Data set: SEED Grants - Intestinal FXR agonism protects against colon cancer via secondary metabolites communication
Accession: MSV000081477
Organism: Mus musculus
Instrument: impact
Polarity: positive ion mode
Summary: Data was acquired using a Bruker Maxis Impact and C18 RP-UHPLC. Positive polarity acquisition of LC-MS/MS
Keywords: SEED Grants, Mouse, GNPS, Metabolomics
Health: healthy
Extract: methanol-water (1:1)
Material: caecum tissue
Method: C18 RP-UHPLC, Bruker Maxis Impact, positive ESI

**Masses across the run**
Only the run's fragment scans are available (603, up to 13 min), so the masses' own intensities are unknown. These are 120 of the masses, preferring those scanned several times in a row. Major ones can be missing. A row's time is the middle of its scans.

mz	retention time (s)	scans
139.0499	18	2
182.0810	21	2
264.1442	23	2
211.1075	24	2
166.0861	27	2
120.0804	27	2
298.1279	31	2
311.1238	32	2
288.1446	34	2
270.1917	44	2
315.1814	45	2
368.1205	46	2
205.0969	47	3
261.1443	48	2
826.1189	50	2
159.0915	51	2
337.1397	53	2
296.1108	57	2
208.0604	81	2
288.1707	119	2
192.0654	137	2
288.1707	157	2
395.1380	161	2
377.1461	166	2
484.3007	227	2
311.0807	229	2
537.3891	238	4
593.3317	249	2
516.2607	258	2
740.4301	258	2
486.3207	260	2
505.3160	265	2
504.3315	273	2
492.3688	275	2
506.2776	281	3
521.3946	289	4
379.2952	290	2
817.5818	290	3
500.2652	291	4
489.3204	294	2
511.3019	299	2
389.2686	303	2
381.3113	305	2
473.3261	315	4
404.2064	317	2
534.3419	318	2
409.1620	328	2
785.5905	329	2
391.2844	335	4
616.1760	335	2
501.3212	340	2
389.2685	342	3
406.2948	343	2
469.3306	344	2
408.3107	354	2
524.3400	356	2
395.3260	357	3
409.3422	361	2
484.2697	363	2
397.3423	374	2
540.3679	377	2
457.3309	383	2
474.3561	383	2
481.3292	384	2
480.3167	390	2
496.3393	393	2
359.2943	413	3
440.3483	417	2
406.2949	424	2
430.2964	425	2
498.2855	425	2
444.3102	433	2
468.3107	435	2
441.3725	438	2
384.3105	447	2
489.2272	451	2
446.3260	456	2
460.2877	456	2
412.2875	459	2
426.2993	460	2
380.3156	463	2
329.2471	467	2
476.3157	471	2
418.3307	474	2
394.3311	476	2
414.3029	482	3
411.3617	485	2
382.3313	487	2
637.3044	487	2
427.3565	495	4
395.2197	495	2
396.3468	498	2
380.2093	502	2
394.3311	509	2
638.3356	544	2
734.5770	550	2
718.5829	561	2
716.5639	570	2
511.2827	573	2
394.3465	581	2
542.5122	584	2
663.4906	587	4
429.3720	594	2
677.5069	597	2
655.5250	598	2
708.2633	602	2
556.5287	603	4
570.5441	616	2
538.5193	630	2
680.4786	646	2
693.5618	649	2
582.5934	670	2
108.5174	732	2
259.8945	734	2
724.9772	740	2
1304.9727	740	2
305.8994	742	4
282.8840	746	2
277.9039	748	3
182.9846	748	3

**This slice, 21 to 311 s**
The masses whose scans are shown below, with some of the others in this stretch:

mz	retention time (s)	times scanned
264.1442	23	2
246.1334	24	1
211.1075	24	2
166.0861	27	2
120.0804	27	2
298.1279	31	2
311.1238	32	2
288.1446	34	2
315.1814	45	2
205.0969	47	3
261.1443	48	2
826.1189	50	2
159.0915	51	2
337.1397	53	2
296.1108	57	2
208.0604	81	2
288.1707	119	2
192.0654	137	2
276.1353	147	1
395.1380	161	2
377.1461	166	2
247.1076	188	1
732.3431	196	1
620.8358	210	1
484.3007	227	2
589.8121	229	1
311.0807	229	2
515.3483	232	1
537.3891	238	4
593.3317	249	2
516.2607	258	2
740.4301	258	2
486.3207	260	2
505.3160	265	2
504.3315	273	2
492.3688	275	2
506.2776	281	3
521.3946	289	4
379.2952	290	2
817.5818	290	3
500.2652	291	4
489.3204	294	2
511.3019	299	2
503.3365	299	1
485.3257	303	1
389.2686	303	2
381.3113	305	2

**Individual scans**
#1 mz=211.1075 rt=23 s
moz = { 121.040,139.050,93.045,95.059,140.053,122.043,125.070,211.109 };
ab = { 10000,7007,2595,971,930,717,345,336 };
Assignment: Ion C10H15N2O3+, likely [M+H]+ of C10H14N2O3; structure open. Confidence 0.99.
Candidates for C10H14N2O3 [M+H]+, with the chance of each:
  COCCCOC(=O)C=Cc1cnc[nH]1 (in silico), p=0.12
  CC(O)C(C)OC(=O)C=Cc1cnc[nH]1 (in silico), p=0.03
  not listed, p=0.85
Peaks:
  93.045 C5H5N2+
  95.059 C5H7N2+
  121.040 C6H5N2O+ (loss of C4H10O2)
  139.050 C6H7N2O2+ (loss of C4H8O)
  211.109 C10H15N2O3+ (precursor)

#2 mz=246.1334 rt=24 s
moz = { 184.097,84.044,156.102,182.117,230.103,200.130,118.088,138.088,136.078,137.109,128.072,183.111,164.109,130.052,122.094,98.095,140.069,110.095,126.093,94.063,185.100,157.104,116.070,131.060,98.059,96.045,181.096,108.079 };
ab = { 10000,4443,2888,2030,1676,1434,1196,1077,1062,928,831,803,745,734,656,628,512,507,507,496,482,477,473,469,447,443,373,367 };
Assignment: Ion C11H20NO5+, likely [M+H]+ of C11H19NO5; structure open. Confidence 0.90. Class: Carboxylic acids and derivatives.
Peaks:
  84.044 C4H6NO+
  98.095 C6H12N+
  116.070 C5H10NO2+
  156.102 C8H14NO2+ (loss of C3H6O3)
  182.117 C10H16NO2+ (loss of CH2O2 + H2O)
  184.097 C9H14NO3+ (loss of C2H6O2)

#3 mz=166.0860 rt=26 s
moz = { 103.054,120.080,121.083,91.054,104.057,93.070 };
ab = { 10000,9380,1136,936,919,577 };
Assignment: Ion formula C9H12NO2+; adduct and structure open. Confidence 1.00.
Peaks:
  91.054 C7H7+ (loss of C2H5NO2)
  93.070 C7H9+ (loss of C2H3NO2)
  103.054 C8H7+ (loss of CH5NO2)
  120.080 C8H10N+ (loss of CH2O2)

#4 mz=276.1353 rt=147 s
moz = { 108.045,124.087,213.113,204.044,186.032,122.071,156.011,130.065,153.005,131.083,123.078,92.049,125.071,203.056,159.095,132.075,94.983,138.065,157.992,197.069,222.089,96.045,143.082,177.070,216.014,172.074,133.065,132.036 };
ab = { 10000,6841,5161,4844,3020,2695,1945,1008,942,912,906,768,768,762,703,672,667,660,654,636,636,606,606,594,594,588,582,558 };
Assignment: Low-mass fragments fit 130.065 C9H8N+, 124.087 C6H10N3+, 122.071 C6H8N3+. No formula scored well. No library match.

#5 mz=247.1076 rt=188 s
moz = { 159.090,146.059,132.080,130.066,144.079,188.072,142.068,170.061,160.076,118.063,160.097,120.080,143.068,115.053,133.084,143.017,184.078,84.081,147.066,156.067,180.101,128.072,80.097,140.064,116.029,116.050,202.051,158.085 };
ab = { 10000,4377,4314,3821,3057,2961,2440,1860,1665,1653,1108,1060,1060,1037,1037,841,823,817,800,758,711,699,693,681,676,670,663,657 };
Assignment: Ion formula C13H15N2O3+; adduct and structure open. Another ion of the same compound would help confirm this.

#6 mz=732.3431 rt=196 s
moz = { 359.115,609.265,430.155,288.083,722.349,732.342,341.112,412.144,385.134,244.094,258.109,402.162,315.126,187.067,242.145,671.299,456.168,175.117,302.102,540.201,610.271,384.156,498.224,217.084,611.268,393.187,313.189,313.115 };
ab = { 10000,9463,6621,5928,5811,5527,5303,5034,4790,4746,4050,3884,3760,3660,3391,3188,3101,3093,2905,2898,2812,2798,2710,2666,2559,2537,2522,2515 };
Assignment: No formula scored well. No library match.

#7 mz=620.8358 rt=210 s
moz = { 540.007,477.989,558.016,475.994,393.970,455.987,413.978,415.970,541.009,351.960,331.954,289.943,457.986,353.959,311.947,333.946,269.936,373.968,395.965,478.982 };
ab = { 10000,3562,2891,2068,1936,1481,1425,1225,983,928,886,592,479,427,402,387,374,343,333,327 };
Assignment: Reads as inorganic or metal-containing ion. Confidence 0.80.

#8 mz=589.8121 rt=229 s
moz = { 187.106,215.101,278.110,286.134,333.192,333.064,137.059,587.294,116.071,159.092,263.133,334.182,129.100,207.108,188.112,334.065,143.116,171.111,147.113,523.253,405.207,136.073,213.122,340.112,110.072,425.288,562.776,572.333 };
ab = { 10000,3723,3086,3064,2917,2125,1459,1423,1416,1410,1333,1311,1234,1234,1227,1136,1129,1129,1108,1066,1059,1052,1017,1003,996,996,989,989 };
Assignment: Low-mass fragments fit 147.113 C6H15N2O2+. No formula scored well. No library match.

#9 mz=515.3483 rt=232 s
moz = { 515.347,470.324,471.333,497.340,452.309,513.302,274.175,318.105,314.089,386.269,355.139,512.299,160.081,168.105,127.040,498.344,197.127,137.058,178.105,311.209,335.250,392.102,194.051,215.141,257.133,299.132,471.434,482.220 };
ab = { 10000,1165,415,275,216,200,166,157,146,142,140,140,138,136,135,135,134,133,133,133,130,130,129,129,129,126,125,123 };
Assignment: No formula scored well. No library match.

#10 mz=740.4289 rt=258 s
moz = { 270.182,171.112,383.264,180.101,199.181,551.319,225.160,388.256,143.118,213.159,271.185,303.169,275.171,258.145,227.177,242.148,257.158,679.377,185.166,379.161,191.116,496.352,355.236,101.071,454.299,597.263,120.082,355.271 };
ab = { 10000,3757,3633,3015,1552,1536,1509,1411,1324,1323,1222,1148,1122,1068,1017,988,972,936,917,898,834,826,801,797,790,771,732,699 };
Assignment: Low-mass fragments fit 171.112 C8H15N2O2+, 101.071 C4H9N2O+. No formula scored well. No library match.

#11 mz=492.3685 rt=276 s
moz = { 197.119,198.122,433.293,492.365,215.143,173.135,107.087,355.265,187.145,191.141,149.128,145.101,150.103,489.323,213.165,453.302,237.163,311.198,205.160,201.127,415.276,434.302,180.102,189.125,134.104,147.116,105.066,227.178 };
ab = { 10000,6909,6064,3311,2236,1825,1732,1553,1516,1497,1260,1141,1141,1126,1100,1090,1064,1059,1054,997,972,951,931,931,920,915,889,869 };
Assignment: Best ion formula, uncertain: C29H50NO5+.

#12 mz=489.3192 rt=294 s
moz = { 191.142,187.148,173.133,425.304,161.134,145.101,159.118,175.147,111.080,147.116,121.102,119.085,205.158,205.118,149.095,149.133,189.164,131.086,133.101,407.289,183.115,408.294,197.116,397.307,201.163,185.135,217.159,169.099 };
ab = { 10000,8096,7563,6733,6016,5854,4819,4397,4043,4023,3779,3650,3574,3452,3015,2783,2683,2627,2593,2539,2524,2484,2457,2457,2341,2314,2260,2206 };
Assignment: Ion C29H45O6+, likely [M+H]+ of C29H44O6; structure open. Confidence 0.87.
Candidates for C29H44O6 [M+H]+, with the chance of each:
  CC1(C)CCC2(C(=O)O)CCC3=C(CCC4C3(C)CCC3C4(C)CC(O)C(O)C3(C)C(=O)O)C2C1, p=0.15
  not listed, p=0.85
Peaks:
  111.080 C7H11O+
  119.085 C9H11+
  131.086 C10H11+
  133.101 C10H13+
  145.101 C11H13+
  147.116 C11H15+
  173.133 C13H17+
  175.147 C13H19+
  183.115 C14H15+
  187.148 C14H19+
  189.164 C14H21+
  191.142 C13H19O+
  197.116 C11H17O3+
  201.163 C15H21+
  205.158 C14H21O+
  217.159 C15H21O+
  425.304 C28H41O3+ (loss of CH2O2 + H2O)

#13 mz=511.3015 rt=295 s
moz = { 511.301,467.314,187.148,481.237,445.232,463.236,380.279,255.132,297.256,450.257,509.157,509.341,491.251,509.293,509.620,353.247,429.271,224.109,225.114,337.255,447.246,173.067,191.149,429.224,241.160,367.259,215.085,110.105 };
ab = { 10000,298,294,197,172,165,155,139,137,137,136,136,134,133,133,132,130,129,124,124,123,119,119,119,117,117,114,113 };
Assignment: Elutes with scan 12, and the two masses fit one molecule, C29H44O6, as [M+H]+ there and [M+Na]+ here. That would make the ion C29H44NaO6+.

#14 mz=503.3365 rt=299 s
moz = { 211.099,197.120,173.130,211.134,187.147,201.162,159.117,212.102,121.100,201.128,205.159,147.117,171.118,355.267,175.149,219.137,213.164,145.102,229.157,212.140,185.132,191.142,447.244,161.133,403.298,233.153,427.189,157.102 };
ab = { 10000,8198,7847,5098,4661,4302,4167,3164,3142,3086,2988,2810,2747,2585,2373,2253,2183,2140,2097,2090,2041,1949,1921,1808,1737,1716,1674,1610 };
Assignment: Ion formula C30H47O6+; adduct and structure open.

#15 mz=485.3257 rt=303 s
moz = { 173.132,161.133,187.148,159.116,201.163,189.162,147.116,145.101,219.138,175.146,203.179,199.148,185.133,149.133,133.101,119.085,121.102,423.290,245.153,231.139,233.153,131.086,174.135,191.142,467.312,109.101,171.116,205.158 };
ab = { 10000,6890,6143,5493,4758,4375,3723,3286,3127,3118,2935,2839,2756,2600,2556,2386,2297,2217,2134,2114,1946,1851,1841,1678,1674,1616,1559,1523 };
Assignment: Ion C30H45O5+, likely [M+H]+ of C30H44O5; structure open. Confidence 0.80. Class: Prenol lipids.
Peaks:
  109.101 C8H13+
  119.085 C9H11+
  131.086 C10H11+
  133.101 C10H13+
  145.101 C11H13+
  147.116 C11H15+
  149.133 C11H17+
  159.116 C12H15+
  161.133 C12H17+
  171.116 C13H15+
  173.132 C13H17+
  185.133 C14H17+
  187.148 C14H19+
  191.142 C13H19O+
  199.148 C15H19+
  201.163 C15H21+
  203.179 C15H23+
  205.158 C14H21O+
  219.138 C14H19O2+
  233.153 C15H21O2+
  245.153 C16H21O2+

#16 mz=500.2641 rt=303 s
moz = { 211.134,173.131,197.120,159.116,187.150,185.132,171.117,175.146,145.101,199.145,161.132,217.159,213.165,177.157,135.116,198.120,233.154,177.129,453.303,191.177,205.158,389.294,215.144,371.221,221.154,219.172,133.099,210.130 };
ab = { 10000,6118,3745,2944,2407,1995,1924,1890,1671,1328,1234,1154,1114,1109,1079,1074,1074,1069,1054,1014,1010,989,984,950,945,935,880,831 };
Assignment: Best ion formula, uncertain: C28H38NO7+.

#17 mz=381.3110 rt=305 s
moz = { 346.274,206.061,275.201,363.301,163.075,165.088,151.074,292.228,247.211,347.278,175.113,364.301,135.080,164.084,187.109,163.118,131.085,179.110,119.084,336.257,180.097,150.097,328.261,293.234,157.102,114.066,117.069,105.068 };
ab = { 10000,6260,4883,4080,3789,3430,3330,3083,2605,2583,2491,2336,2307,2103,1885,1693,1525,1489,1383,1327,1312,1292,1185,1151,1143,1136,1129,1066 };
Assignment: Best ion formula, uncertain: C22H41N2O3+.

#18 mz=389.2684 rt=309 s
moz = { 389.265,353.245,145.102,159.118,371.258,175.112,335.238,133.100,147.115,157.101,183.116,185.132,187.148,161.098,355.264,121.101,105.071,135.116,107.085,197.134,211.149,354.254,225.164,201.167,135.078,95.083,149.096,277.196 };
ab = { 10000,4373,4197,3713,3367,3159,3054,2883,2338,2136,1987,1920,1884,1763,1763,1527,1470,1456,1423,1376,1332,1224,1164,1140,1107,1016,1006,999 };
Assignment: Precursor loses H2O to 371.258. Low-mass fragments fit 149.096 C10H13O+, 121.101 C9H13+, 107.085 C8H11+. No formula scored well. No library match.

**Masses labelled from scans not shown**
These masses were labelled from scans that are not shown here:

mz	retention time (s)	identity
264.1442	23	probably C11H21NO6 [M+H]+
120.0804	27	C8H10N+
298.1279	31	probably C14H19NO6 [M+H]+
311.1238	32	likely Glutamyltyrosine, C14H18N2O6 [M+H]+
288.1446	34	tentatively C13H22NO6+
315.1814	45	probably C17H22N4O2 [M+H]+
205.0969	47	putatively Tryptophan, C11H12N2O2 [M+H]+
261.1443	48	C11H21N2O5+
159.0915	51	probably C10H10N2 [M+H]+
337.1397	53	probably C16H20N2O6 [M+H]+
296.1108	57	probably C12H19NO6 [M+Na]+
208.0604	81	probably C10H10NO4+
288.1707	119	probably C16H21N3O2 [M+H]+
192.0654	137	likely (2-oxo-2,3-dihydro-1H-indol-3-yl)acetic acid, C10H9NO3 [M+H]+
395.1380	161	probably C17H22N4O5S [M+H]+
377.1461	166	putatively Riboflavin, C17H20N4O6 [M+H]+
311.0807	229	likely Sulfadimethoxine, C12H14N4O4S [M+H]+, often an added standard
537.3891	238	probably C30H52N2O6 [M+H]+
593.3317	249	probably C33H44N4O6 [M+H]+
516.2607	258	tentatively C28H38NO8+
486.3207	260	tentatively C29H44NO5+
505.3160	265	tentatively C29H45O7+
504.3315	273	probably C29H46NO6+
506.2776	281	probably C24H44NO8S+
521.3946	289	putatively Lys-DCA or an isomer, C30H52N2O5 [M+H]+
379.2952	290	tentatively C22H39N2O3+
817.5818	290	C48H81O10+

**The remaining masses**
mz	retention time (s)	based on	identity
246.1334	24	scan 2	probably C11H19NO5 [M+H]+
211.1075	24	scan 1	probably C10H14N2O3 [M+H]+
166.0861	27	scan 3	C9H12NO2+
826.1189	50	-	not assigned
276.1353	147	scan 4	not assigned
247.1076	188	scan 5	probably C13H15N2O3+
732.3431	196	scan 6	not assigned
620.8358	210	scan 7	probably an inorganic or metal-containing ion
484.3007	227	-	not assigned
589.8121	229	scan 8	not assigned
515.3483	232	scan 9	not assigned
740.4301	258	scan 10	not assigned
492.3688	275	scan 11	tentatively C29H50NO5+
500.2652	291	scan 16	tentatively C28H38NO7+
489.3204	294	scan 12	probably C29H44O6 [M+H]+
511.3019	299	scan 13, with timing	probably [M+Na]+ of the molecule that gives 489.3204 (C29H44O6)
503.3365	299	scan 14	probably C30H47O6+
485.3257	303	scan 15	probably C30H44O5 [M+H]+
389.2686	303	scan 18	not assigned
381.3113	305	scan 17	tentatively C22H41N2O3+

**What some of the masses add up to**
- At 294 s, 2 masses probably come from one molecule, C29H44O6: 489.3204 [M+H]+ and 511.3019 [M+Na]+.